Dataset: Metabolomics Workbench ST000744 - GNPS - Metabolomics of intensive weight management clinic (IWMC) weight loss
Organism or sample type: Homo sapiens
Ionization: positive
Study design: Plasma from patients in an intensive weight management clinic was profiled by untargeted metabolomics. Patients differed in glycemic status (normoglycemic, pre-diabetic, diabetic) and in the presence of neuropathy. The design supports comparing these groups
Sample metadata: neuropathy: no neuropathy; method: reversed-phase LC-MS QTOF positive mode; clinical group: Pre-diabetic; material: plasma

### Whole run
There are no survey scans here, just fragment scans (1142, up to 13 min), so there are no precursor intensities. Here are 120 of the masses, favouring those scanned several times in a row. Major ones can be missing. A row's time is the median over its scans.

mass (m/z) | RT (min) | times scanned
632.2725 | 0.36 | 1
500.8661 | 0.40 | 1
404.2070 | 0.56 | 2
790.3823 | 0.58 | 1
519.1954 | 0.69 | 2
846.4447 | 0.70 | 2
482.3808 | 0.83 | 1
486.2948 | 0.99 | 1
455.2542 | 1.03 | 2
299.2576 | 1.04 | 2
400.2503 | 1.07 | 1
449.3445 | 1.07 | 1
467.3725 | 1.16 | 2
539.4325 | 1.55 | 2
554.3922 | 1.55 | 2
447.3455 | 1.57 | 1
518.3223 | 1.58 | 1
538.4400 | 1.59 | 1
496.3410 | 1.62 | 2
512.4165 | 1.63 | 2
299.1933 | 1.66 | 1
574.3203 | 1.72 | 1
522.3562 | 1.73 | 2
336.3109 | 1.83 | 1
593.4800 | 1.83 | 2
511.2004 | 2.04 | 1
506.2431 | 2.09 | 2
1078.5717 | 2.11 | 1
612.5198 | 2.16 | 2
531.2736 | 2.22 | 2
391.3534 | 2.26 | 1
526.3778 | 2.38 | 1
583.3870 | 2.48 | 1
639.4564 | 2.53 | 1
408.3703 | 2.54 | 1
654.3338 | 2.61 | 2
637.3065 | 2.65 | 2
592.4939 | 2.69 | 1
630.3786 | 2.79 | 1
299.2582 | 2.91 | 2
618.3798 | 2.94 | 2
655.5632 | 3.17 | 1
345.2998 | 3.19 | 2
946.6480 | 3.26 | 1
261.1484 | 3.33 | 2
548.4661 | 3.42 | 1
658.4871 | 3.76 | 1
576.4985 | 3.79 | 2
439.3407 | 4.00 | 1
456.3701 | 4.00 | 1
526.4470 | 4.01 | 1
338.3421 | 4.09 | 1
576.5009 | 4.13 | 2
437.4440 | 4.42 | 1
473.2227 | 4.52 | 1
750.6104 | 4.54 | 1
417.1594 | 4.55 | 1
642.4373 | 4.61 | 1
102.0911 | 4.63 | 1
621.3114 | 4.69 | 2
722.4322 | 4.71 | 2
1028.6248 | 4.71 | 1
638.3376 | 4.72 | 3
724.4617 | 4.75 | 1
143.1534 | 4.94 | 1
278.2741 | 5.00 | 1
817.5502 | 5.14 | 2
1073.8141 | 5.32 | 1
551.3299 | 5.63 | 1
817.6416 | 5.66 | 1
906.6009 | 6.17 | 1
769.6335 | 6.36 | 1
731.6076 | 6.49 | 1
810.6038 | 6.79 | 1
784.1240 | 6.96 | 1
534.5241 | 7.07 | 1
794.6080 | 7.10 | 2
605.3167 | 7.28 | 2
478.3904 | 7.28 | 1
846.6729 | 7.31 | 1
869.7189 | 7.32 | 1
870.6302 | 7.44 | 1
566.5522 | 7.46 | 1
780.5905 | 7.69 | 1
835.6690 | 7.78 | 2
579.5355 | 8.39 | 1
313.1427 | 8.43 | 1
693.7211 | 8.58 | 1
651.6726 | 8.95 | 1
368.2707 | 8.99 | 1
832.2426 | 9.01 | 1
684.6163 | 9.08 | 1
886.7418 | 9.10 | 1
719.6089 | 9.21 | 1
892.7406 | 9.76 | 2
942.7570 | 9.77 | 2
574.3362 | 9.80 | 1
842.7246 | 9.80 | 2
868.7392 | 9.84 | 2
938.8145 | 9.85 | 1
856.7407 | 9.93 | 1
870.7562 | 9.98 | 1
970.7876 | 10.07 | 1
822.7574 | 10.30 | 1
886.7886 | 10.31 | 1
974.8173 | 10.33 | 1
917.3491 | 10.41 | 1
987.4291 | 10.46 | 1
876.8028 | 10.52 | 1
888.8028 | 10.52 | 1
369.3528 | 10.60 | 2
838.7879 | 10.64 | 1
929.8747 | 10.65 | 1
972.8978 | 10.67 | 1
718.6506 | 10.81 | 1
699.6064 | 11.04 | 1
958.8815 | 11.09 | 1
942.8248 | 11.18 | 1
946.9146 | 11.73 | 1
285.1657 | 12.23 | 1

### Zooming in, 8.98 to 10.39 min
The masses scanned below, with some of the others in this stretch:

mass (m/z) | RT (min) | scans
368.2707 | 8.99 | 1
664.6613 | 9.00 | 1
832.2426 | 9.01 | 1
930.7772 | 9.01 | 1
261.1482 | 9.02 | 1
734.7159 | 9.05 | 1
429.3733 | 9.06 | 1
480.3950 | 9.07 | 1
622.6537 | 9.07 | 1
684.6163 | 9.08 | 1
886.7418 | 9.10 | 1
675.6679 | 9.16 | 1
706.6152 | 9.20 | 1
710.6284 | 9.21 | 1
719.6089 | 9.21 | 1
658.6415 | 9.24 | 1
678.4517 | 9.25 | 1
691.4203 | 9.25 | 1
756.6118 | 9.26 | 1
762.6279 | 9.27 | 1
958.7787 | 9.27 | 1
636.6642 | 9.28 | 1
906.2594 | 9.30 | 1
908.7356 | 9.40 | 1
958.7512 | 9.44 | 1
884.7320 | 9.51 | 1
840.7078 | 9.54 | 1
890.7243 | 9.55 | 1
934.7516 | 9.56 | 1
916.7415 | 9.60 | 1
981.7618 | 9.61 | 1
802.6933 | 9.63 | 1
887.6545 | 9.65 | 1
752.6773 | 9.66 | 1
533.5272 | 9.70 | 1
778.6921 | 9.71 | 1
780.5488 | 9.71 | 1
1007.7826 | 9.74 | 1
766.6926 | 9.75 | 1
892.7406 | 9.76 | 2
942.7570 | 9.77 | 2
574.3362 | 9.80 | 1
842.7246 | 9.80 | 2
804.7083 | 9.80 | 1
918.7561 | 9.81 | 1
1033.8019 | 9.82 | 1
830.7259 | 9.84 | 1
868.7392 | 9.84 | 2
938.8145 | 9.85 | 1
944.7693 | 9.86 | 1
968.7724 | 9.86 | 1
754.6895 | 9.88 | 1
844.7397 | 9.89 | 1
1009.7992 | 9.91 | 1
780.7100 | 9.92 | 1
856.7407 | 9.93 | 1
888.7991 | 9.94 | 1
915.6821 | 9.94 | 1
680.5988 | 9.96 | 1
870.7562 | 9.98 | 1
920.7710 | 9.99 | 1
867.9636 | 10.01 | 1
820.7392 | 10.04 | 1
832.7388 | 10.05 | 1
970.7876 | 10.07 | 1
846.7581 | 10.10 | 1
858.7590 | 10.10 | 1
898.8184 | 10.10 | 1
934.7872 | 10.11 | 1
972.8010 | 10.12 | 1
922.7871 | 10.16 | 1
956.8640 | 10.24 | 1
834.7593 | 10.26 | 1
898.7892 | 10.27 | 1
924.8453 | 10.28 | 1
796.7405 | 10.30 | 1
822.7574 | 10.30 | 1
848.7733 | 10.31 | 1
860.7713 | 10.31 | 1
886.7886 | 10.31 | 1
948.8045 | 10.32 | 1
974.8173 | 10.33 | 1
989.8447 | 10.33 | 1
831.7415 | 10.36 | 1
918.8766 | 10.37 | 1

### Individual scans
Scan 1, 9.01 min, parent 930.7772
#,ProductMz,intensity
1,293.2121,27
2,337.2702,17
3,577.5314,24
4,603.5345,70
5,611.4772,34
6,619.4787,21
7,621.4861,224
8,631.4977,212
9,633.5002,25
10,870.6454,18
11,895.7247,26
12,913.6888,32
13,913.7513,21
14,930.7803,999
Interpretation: Tentative composition C57H104NO8+.

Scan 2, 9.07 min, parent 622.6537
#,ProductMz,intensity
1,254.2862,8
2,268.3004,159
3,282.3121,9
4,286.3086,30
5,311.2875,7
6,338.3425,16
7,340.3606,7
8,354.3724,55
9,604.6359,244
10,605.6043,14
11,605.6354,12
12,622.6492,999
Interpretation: C41H84NO2+; most likely C41H83NO2 as [M+H]+. No structure assigned.
Structure candidates for C41H83NO2 [M+H]+, most likely first: CCCCCCCCCCCCCCCCCCCCCCC(=O)NC(C)C(O)CCCCCCCCCCCCCCC (in silico) 0.19; something else 0.81
Assigned peaks: m/z 268.3004 C18H38N+; m/z 338.3425 C22H44NO+; m/z 354.3724 C23H48NO+; m/z 604.6359 C41H82NO+; m/z 622.6492 precursor

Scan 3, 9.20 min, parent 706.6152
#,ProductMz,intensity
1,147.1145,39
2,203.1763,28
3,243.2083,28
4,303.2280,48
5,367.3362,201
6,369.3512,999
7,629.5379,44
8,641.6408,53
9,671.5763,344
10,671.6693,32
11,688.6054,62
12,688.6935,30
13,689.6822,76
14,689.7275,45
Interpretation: Lipid CE 20:4;O (C47H76O3, [M+NH4]+); chains and positions are not fixed.
Assigned peaks: m/z 367.3362 C27H43+; m/z 369.3512 C27H45+; m/z 671.5763 C47H75O2+; m/z 688.6054 C47H78NO2+

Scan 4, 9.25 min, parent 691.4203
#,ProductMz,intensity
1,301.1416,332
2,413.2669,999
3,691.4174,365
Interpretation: Tentative composition C40H60NaO8+.
Assigned peaks: m/z 301.1416 C16H22NaO4+; m/z 691.4174 precursor

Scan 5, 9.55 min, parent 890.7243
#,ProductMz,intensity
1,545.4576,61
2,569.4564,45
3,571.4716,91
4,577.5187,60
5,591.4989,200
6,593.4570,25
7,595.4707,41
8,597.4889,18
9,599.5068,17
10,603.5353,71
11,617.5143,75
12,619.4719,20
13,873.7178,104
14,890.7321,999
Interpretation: Level 4: C57H96NO6+.
Assigned peaks: m/z 545.4576 C35H61O4+; m/z 569.4564 C37H61O4+; m/z 571.4716 C37H63O4+; m/z 577.5187 C37H69O4+; m/z 591.4989 C37H67O5+; m/z 593.4570 C39H61O4+; m/z 595.4707 C39H63O4+; m/z 597.4889 C39H65O4+; m/z 603.5353 C39H71O4+; m/z 617.5143 C39H69O5+; m/z 619.4719 C41H63O4+; m/z 873.7178 C57H95NO5+•; m/z 890.7321 precursor

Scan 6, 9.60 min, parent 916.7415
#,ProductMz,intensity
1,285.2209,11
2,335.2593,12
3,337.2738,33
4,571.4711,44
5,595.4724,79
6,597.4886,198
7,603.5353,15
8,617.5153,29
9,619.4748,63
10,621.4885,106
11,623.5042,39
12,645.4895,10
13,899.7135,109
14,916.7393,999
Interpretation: Level 3: TG 56:10 | C59H94O6 | [M+NH4]+.
Assigned peaks: m/z 285.2209 C20H29O+; m/z 335.2593 C21H35O3+; m/z 337.2738 C21H37O3+; m/z 571.4711 C37H63O4+; m/z 595.4724 C39H63O4+; m/z 597.4886 C39H65O4+; m/z 603.5353 C39H71O4+; m/z 617.5153 C39H69O5+; m/z 619.4748 C41H63O4+; m/z 621.4885 C41H65O4+; m/z 623.5042 C41H67O4+; m/z 645.4895 C43H65O4+; m/z 899.7135 C59H95O6+; m/z 916.7393 precursor

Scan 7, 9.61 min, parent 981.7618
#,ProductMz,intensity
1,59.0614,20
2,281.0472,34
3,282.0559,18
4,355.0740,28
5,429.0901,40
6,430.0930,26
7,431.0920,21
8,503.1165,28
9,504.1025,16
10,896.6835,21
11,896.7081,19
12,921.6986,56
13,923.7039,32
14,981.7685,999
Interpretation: Small ions: 59.0614 C2H7N2+.

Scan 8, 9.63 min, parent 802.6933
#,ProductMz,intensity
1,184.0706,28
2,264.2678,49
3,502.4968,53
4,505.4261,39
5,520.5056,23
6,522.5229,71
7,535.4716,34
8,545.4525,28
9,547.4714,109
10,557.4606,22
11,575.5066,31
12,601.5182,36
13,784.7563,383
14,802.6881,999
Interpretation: [M+NH4]+ of TG 47:4, C50H88O6 (rule-based lipid annotation).
Assigned peaks: m/z 264.2678 C18H34N+; m/z 502.4968 C34H64NO+; m/z 505.4261 C32H57O4+; m/z 522.5229 C34H68NO2+; m/z 535.4716 C34H63O4+; m/z 547.4714 C35H63O4+; m/z 575.5066 C37H67O4+; m/z 601.5182 C39H69O4+; m/z 802.6881 precursor

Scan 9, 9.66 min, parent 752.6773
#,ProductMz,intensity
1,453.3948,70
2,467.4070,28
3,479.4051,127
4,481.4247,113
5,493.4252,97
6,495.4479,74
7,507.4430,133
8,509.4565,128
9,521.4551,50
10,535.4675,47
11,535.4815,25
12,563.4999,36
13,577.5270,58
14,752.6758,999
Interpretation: Composition C46H90NO6+; not identified further. Likely class: Glycerolipids.
Assigned peaks: m/z 453.3948 C28H53O4+; m/z 467.4070 C29H55O4+; m/z 481.4247 C30H57O4+; m/z 493.4252 C31H57O4+; m/z 507.4430 C32H59O4+; m/z 509.4565 C32H61O4+; m/z 521.4551 C33H61O4+; m/z 752.6758 precursor

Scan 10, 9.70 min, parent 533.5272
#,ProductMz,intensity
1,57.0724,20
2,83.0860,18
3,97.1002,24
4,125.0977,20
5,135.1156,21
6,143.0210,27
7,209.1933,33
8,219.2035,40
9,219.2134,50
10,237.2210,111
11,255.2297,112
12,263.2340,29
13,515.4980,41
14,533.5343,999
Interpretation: Small ions: 83.0860 C6H11+.

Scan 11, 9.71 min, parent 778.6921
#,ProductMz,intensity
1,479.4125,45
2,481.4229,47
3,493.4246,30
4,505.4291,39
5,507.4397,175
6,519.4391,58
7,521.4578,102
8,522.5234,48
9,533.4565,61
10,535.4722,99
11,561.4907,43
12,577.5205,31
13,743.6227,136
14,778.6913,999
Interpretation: Composition C48H92NO6+; not identified further.
Assigned peaks: m/z 479.4125 C30H55O4+; m/z 481.4229 C30H57O4+; m/z 493.4246 C31H57O4+; m/z 507.4397 C32H59O4+; m/z 519.4391 C33H59O4+; m/z 521.4578 C33H61O4+; m/z 522.5234 C34H68NO2+; m/z 533.4565 C34H61O4+; m/z 535.4722 C34H63O4+; m/z 561.4907 C36H65O4+; m/z 577.5205 C37H69O4+; m/z 778.6913 precursor

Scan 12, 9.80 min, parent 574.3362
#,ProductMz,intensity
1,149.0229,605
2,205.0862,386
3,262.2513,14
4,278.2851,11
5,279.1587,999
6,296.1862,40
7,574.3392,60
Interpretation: Formula candidates: C25H53NO11P+ 0.42; C30H49NNaO8+ 0.14; C32H48NO8+ 0.08.

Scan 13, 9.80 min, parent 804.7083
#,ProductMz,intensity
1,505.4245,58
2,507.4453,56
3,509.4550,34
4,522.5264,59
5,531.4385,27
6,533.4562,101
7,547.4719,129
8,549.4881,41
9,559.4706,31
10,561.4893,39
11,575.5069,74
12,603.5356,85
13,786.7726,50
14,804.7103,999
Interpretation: Composition C50H94NO6+; not identified further.
Assigned peaks: m/z 505.4245 C32H57O4+; m/z 509.4550 C32H61O4+; m/z 522.5264 C34H68NO2+; m/z 531.4385 C34H59O4+; m/z 533.4562 C34H61O4+; m/z 547.4719 C35H63O4+; m/z 549.4881 C35H65O4+; m/z 559.4706 C36H63O4+; m/z 561.4893 C36H65O4+; m/z 575.5069 C37H67O4+; m/z 603.5356 C39H71O4+; m/z 804.7103 precursor

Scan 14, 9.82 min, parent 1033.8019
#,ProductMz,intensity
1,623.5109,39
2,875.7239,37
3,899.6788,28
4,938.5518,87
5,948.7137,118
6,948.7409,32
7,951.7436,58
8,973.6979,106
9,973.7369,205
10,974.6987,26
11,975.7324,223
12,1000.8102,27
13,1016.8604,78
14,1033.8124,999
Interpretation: Tentative composition C67H105N2O6+. This ion alone may not settle the call.
Assigned peaks: m/z 623.5109 C37H69NO6+•; m/z 899.6788 C61H89NO4+•; m/z 948.7137 C62H94NO6+; m/z 948.7409 C63H98NO5+; m/z 951.7436 C63H99O6+; m/z 973.7369 C64H97N2O5+; m/z 975.7324 C64H97NO6+•

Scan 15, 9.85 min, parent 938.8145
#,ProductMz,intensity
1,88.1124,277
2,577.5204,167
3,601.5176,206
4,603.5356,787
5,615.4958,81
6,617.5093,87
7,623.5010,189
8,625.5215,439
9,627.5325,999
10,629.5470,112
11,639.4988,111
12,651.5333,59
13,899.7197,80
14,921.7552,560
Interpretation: Composition C60H108NO6+; not identified further. Likely class: Glycerolipids.
Assigned peaks: m/z 577.5204 C37H69O4+; m/z 601.5176 C39H69O4+; m/z 603.5356 C39H71O4+; m/z 615.4958 C39H67O5+; m/z 623.5010 C41H67O4+; m/z 625.5215 C41H69O4+; m/z 627.5325 C41H71O4+; m/z 629.5470 C41H73O4+; m/z 639.4988 C41H67O5+; m/z 651.5333 C43H71O4+

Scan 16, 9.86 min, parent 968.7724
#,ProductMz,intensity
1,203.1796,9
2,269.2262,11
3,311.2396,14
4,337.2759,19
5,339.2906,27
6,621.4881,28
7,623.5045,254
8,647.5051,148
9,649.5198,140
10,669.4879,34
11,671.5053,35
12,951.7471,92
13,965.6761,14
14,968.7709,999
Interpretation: Lipid: TG 60:12 (C63H98O6, [M+NH4]+). Sum composition; the individual chains are not resolved.
Assigned peaks: m/z 269.2262 C20H29+; m/z 339.2906 C21H39O3+; m/z 621.4881 C41H65O4+; m/z 623.5045 C41H67O4+; m/z 647.5051 C43H67O4+; m/z 649.5198 C43H69O4+; m/z 669.4879 C45H65O4+; m/z 671.5053 C45H67O4+; m/z 951.7471 C63H99O6+; m/z 968.7709 precursor

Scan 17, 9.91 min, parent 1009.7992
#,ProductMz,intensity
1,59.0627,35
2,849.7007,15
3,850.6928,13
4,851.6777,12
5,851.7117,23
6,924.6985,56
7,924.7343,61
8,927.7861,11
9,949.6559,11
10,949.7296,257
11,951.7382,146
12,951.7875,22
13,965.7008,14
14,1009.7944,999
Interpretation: Composition C65H105N2O6+; not identified further. This ion alone may not settle the call.
Assigned peaks: m/z 850.6928 C54H92NO6+; m/z 924.6985 C59H92N2O6+•; m/z 927.7861 C62H103O5+; m/z 949.7296 C63H97O6+; m/z 951.7875 C63H103N2O4+; m/z 1009.7944 precursor

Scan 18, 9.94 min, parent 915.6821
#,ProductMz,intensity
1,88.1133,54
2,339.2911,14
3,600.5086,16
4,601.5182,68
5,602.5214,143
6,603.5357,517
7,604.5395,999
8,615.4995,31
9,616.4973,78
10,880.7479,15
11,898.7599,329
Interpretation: Tentative composition C57H96KO6+.
Assigned peaks: m/z 601.5182 C39H69O4+; m/z 602.5214 C41H71K+•; m/z 603.5357 C39H71O4+; m/z 604.5395 C39H72O4+•

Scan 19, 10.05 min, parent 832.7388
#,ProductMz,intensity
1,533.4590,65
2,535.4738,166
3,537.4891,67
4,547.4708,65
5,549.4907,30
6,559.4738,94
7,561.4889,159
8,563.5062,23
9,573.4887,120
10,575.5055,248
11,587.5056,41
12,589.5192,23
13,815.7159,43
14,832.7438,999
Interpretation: Level 3: TG 49:3 | C52H94O6 | [M+NH4]+. Only the total of carbons and double bonds is known.
Assigned peaks: m/z 533.4590 C34H61O4+; m/z 535.4738 C34H63O4+; m/z 537.4891 C34H65O4+; m/z 547.4708 C35H63O4+; m/z 549.4907 C35H65O4+; m/z 559.4738 C36H63O4+; m/z 561.4889 C36H65O4+; m/z 563.5062 C36H67O4+; m/z 573.4887 C37H65O4+; m/z 575.5055 C37H67O4+; m/z 587.5056 C38H67O4+; m/z 589.5192 C38H69O4+; m/z 815.7159 C52H95O6+; m/z 832.7438 precursor

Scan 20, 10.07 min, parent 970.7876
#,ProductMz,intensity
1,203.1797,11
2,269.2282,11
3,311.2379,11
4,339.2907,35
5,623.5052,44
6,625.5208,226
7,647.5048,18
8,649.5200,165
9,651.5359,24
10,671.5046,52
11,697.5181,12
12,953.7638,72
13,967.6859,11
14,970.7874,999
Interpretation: [M+NH4]+ of TG 60:11, C63H100O6 (rule-based lipid annotation). Sum composition; the individual chains are not resolved.
Assigned peaks: m/z 203.1797 C15H23+; m/z 311.2379 C22H31O+; m/z 339.2907 C21H39O3+; m/z 623.5052 C41H67O4+; m/z 625.5208 C41H69O4+; m/z 647.5048 C43H67O4+; m/z 649.5200 C43H69O4+; m/z 651.5359 C43H71O4+; m/z 671.5046 C45H67O4+; m/z 697.5181 C47H69O4+; m/z 953.7638 C63H101O6+; m/z 970.7874 precursor

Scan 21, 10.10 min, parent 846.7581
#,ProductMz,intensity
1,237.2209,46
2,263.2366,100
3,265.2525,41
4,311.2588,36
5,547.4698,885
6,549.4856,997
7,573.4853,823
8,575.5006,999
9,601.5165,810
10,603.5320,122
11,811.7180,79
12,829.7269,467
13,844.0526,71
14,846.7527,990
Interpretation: Lipid: TG 50:3 (C53H96O6, [M+NH4]+).
Assigned peaks: m/z 237.2209 C16H29O+; m/z 263.2366 C18H31O+; m/z 265.2525 C18H33O+; m/z 547.4698 C35H63O4+; m/z 549.4856 C35H65O4+; m/z 573.4853 C37H65O4+; m/z 575.5006 C37H67O4+; m/z 601.5165 C39H69O4+; m/z 603.5320 C39H71O4+; m/z 811.7180 C53H95O5+; m/z 829.7269 C53H97O6+; m/z 846.7527 precursor

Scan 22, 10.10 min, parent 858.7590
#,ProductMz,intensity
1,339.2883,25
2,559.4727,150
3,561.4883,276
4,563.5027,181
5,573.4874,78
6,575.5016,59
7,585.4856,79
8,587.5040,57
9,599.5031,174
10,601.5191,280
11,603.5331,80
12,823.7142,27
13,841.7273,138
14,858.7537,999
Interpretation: triacylglycerol; TG 51:4; C54H96O6; [M+NH4]+.
Assigned peaks: m/z 339.2883 C21H39O3+; m/z 559.4727 C36H63O4+; m/z 561.4883 C36H65O4+; m/z 563.5027 C36H67O4+; m/z 573.4874 C37H65O4+; m/z 575.5016 C37H67O4+; m/z 585.4856 C38H65O4+; m/z 587.5040 C38H67O4+; m/z 599.5031 C39H67O4+; m/z 601.5191 C39H69O4+; m/z 603.5331 C39H71O4+; m/z 823.7142 C54H95O5+; m/z 841.7273 C54H97O6+; m/z 858.7537 precursor

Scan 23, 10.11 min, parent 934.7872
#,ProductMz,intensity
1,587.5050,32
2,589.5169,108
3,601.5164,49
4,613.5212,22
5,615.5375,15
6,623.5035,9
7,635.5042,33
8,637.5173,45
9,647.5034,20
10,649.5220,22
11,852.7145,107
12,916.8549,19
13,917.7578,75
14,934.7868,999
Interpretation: Level 3: TG 57:8 | C60H100O6 | [M+NH4]+.
Assigned peaks: m/z 587.5050 C38H67O4+; m/z 589.5169 C38H69O4+; m/z 601.5164 C39H69O4+; m/z 613.5212 C40H69O4+; m/z 623.5035 C41H67O4+; m/z 635.5042 C42H67O4+; m/z 637.5173 C42H69O4+; m/z 647.5034 C43H67O4+; m/z 649.5220 C43H69O4+; m/z 917.7578 C60H101O6+; m/z 934.7868 precursor

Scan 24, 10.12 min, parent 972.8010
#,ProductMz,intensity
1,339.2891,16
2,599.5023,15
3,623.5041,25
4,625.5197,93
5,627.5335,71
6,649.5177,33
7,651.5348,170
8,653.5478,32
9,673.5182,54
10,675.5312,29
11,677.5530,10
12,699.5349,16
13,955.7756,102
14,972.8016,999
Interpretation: [M+NH4]+ of TG 60:10, C63H102O6 (rule-based lipid annotation). Sum composition; the individual chains are not resolved.
Assigned peaks: m/z 339.2891 C21H39O3+; m/z 599.5023 C39H67O4+; m/z 623.5041 C41H67O4+; m/z 625.5197 C41H69O4+; m/z 627.5335 C41H71O4+; m/z 649.5177 C43H69O4+; m/z 651.5348 C43H71O4+; m/z 653.5478 C43H73O4+; m/z 673.5182 C45H69O4+; m/z 675.5312 C45H71O4+; m/z 677.5530 C45H73O4+; m/z 699.5349 C47H71O4+; m/z 955.7756 C63H103O6+; m/z 972.8016 precursor

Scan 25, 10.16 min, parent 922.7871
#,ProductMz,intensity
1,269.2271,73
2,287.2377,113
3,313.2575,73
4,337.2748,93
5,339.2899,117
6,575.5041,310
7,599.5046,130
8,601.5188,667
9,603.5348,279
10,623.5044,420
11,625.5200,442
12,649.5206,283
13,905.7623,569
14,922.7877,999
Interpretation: [M+NH4]+ of TG 56:7, C59H100O6 (rule-based lipid annotation).
Assigned peaks: m/z 269.2271 C20H29+; m/z 287.2377 C20H31O+; m/z 337.2748 C21H37O3+; m/z 339.2899 C21H39O3+; m/z 575.5041 C37H67O4+; m/z 599.5046 C39H67O4+; m/z 601.5188 C39H69O4+; m/z 603.5348 C39H71O4+; m/z 623.5044 C41H67O4+; m/z 625.5200 C41H69O4+; m/z 649.5206 C43H69O4+; m/z 905.7623 C59H101O6+; m/z 922.7877 precursor

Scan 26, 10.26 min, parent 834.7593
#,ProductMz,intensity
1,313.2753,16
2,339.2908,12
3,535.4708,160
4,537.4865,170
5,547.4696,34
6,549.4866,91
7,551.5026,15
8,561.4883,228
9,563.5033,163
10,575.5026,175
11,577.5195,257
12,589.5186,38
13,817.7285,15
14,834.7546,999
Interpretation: triacylglycerol; TG 49:2; C52H96O6; [M+NH4]+. Only the total of carbons and double bonds is known.
Assigned peaks: m/z 313.2753 C19H37O3+; m/z 339.2908 C21H39O3+; m/z 535.4708 C34H63O4+; m/z 537.4865 C34H65O4+; m/z 547.4696 C35H63O4+; m/z 549.4866 C35H65O4+; m/z 551.5026 C35H67O4+; m/z 561.4883 C36H65O4+; m/z 563.5033 C36H67O4+; m/z 575.5026 C37H67O4+; m/z 577.5195 C37H69O4+; m/z 589.5186 C38H69O4+; m/z 817.7285 C52H97O6+; m/z 834.7546 precursor

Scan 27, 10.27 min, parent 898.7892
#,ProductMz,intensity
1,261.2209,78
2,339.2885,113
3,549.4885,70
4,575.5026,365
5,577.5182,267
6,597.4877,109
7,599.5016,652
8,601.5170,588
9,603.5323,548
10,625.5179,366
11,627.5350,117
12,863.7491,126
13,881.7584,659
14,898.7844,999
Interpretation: Lipid: TG 54:5 (C57H100O6, [M+NH4]+).
Assigned peaks: m/z 261.2209 C18H29O+; m/z 339.2885 C21H39O3+; m/z 549.4885 C35H65O4+; m/z 575.5026 C37H67O4+; m/z 577.5182 C37H69O4+; m/z 597.4877 C39H65O4+; m/z 599.5016 C39H67O4+; m/z 601.5170 C39H69O4+; m/z 603.5323 C39H71O4+; m/z 625.5179 C41H69O4+; m/z 627.5350 C41H71O4+; m/z 863.7491 C57H99O5+; m/z 881.7584 C57H101O6+; m/z 898.7844 precursor

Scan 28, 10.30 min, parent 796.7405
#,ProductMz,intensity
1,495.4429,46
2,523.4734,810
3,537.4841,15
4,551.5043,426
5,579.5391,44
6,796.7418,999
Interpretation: Lipid: TG 46:0 (C49H94O6, [M+NH4]+).
Assigned peaks: m/z 495.4429 C31H59O4+; m/z 523.4734 C33H63O4+; m/z 551.5043 C35H67O4+; m/z 796.7418 precursor

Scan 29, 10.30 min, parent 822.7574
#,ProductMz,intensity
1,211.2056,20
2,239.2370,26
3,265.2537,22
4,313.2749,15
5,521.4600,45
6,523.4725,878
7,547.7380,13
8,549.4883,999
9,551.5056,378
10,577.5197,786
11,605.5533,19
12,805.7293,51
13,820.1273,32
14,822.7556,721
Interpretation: triacylglycerol; TG 48:1; C51H96O6; [M+NH4]+. Only the total of carbons and double bonds is known.
Assigned peaks: m/z 523.4725 C33H63O4+; m/z 549.4883 C35H65O4+; m/z 551.5056 C35H67O4+; m/z 577.5197 C37H69O4+; m/z 805.7293 C51H97O6+; m/z 822.7556 precursor

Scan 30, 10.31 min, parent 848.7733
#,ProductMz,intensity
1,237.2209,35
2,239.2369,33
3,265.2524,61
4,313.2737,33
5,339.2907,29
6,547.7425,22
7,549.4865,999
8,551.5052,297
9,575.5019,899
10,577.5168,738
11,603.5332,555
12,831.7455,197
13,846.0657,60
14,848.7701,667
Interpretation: [M+NH4]+ of TG 50:2, C53H98O6 (rule-based lipid annotation).
Assigned peaks: m/z 265.2524 C18H33O+; m/z 549.4865 C35H65O4+; m/z 551.5052 C35H67O4+; m/z 575.5019 C37H67O4+; m/z 577.5168 C37H69O4+; m/z 603.5332 C39H71O4+; m/z 831.7455 C53H99O6+; m/z 848.7701 precursor

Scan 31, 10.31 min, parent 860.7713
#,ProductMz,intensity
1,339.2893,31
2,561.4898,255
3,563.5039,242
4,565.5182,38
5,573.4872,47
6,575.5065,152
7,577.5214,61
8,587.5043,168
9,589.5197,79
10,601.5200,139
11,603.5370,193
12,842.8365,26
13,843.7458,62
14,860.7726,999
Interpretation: Lipid: TG 51:3 (C54H98O6, [M+NH4]+). Only the total of carbons and double bonds is known.
Assigned peaks: m/z 339.2893 C21H39O3+; m/z 561.4898 C36H65O4+; m/z 563.5039 C36H67O4+; m/z 565.5182 C36H69O4+; m/z 573.4872 C37H65O4+; m/z 575.5065 C37H67O4+; m/z 577.5214 C37H69O4+; m/z 587.5043 C38H67O4+; m/z 589.5197 C38H69O4+; m/z 601.5200 C39H69O4+; m/z 603.5370 C39H71O4+; m/z 843.7458 C54H99O6+; m/z 860.7726 precursor

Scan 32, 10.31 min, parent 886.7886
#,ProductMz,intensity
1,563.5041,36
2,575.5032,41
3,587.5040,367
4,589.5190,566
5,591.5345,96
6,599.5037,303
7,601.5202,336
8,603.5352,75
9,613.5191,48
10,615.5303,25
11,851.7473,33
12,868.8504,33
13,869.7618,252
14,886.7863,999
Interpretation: [M+NH4]+ of TG 53:4, C56H100O6 (rule-based lipid annotation). Only the total of carbons and double bonds is known.
Assigned peaks: m/z 563.5041 C36H67O4+; m/z 575.5032 C37H67O4+; m/z 587.5040 C38H67O4+; m/z 589.5190 C38H69O4+; m/z 591.5345 C38H71O4+; m/z 599.5037 C39H67O4+; m/z 601.5202 C39H69O4+; m/z 603.5352 C39H71O4+; m/z 613.5191 C40H69O4+; m/z 851.7473 C56H99O5+; m/z 869.7618 C56H101O6+; m/z 886.7863 precursor

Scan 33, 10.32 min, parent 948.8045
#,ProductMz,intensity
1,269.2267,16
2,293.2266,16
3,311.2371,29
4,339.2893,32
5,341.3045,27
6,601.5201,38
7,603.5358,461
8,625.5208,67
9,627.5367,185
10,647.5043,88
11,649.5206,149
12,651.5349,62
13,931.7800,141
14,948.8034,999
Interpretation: Lipid: TG 58:8 (C61H102O6, [M+NH4]+). Only the total of carbons and double bonds is known.
Assigned peaks: m/z 311.2371 C22H31O+; m/z 339.2893 C21H39O3+; m/z 341.3045 C21H41O3+; m/z 601.5201 C39H69O4+; m/z 603.5358 C39H71O4+; m/z 625.5208 C41H69O4+; m/z 627.5367 C41H71O4+; m/z 647.5043 C43H67O4+; m/z 649.5206 C43H69O4+; m/z 651.5349 C43H71O4+; m/z 931.7800 C61H103O6+; m/z 948.8034 precursor

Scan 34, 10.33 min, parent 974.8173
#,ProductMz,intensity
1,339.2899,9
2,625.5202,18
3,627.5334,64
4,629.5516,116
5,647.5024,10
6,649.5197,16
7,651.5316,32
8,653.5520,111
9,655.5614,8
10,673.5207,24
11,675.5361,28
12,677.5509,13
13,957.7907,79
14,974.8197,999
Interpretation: [M+NH4]+ of TG 60:9, C63H104O6 (rule-based lipid annotation).
Assigned peaks: m/z 339.2899 C21H39O3+; m/z 625.5202 C41H69O4+; m/z 627.5334 C41H71O4+; m/z 629.5516 C41H73O4+; m/z 647.5024 C43H67O4+; m/z 649.5197 C43H69O4+; m/z 651.5316 C43H71O4+; m/z 653.5520 C43H73O4+; m/z 673.5207 C45H69O4+; m/z 675.5361 C45H71O4+; m/z 677.5509 C45H73O4+; m/z 957.7907 C63H105O6+; m/z 974.8197 precursor

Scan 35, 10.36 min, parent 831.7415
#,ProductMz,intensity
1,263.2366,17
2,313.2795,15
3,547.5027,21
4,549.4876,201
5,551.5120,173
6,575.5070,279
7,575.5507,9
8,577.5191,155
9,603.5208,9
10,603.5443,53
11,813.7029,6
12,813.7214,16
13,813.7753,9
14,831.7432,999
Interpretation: Elutes with scan 30, and together they fit one molecule, C53H98O6, as [M+NH4]+ there and [M+H]+ here. So this ion is probably C53H99O6+.
Assigned peaks: m/z 263.2366 C18H31O+; m/z 549.4876 C35H65O4+; m/z 575.5070 C37H67O4+; m/z 577.5191 C37H69O4+; m/z 831.7432 precursor

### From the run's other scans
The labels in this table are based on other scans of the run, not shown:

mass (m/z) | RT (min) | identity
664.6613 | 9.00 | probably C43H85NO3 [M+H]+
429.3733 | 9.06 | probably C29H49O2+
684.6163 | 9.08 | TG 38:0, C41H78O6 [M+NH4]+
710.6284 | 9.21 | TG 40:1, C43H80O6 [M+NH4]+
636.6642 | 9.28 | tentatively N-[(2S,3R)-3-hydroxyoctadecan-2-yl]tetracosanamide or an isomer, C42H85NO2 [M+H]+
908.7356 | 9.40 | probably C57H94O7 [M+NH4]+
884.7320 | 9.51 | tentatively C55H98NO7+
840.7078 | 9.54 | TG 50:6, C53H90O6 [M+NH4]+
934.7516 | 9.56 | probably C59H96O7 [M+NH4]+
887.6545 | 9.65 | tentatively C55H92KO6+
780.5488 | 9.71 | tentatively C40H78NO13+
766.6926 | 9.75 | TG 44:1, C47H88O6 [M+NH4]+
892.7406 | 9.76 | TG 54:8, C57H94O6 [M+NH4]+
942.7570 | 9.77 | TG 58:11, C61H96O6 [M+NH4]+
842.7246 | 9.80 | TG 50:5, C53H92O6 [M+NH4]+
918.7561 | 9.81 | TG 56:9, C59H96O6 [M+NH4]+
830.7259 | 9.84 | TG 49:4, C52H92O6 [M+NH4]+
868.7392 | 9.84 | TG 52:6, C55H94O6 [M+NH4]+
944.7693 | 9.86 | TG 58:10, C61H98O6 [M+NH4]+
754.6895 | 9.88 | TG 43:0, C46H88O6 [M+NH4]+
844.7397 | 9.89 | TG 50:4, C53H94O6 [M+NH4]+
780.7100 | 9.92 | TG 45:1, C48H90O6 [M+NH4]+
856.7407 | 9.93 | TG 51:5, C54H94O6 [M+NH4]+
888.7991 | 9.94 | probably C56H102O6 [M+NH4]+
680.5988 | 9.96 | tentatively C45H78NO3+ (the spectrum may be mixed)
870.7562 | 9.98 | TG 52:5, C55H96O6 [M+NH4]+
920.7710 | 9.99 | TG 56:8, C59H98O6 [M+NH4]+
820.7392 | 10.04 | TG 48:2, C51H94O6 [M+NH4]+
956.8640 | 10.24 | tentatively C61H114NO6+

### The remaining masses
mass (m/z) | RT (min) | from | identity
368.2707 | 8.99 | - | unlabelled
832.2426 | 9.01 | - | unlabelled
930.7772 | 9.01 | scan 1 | tentatively C57H104NO8+
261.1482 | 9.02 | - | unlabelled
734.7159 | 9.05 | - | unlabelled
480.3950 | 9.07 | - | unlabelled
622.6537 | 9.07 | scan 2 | probably C41H83NO2 [M+H]+
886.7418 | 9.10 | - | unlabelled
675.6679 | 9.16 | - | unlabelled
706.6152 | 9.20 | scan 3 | CE 20:4;O, C47H76O3 [M+NH4]+
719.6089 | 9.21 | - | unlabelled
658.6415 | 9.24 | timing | probably [M+Na]+ of the molecule that gives 636.6642 (C42H85NO2)
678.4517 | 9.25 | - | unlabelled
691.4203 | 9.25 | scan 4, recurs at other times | tentatively C40H60NaO8+ (perhaps background, or a peak's tail)
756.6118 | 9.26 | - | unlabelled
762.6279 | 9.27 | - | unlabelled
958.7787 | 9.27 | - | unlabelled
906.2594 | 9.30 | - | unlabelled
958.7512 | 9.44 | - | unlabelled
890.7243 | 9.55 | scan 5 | C57H96NO6+
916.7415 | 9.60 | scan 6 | TG 56:10, C59H94O6 [M+NH4]+
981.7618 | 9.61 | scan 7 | unlabelled
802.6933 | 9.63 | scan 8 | TG 47:4, C50H88O6 [M+NH4]+
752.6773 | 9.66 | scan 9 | C46H90NO6+
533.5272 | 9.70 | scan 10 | unlabelled
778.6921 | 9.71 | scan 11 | C48H92NO6+
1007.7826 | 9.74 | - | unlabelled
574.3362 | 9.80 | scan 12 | unlabelled
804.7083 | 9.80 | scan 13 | C50H94NO6+
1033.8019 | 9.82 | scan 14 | tentatively C67H105N2O6+
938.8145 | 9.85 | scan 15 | C60H108NO6+
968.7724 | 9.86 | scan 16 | TG 60:12, C63H98O6 [M+NH4]+
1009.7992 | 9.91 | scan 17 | probably C65H105N2O6+
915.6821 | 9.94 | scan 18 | tentatively C57H96KO6+
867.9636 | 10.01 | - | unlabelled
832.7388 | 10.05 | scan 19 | TG 49:3, C52H94O6 [M+NH4]+
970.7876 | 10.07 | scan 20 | TG 60:11, C63H100O6 [M+NH4]+
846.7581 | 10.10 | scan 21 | TG 50:3, C53H96O6 [M+NH4]+
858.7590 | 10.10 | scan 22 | TG 51:4, C54H96O6 [M+NH4]+
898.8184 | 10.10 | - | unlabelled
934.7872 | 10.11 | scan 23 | TG 57:8, C60H100O6 [M+NH4]+
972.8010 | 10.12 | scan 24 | TG 60:10, C63H102O6 [M+NH4]+
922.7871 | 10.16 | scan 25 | TG 56:7, C59H100O6 [M+NH4]+
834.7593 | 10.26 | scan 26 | TG 49:2, C52H96O6 [M+NH4]+
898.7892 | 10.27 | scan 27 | TG 54:5, C57H100O6 [M+NH4]+
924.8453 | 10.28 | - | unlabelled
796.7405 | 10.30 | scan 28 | TG 46:0, C49H94O6 [M+NH4]+
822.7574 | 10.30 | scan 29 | TG 48:1, C51H96O6 [M+NH4]+
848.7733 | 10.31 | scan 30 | TG 50:2, C53H98O6 [M+NH4]+
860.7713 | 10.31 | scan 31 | TG 51:3, C54H98O6 [M+NH4]+
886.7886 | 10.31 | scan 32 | TG 53:4, C56H100O6 [M+NH4]+
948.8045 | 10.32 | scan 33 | TG 58:8, C61H102O6 [M+NH4]+
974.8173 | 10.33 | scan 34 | TG 60:9, C63H104O6 [M+NH4]+
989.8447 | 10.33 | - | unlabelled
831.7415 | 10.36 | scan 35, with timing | probably [M+H]+ of the molecule that gives 848.7733 (TG 50:2)
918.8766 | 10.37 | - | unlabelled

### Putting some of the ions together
- At 9.28 min, 2 masses probably come from one molecule, tentatively N-[(2S,3R)-3-hydroxyoctadecan-2-yl]tetracosanamide or an isomer (C42H85NO2): 636.6642 [M+H]+ and 658.6415 [M+Na]+.
- At 10.31 min, 2 masses probably come from one molecule, TG 50:2 (C53H98O6): 848.7733 [M+NH4]+ and 831.7415 [M+H]+.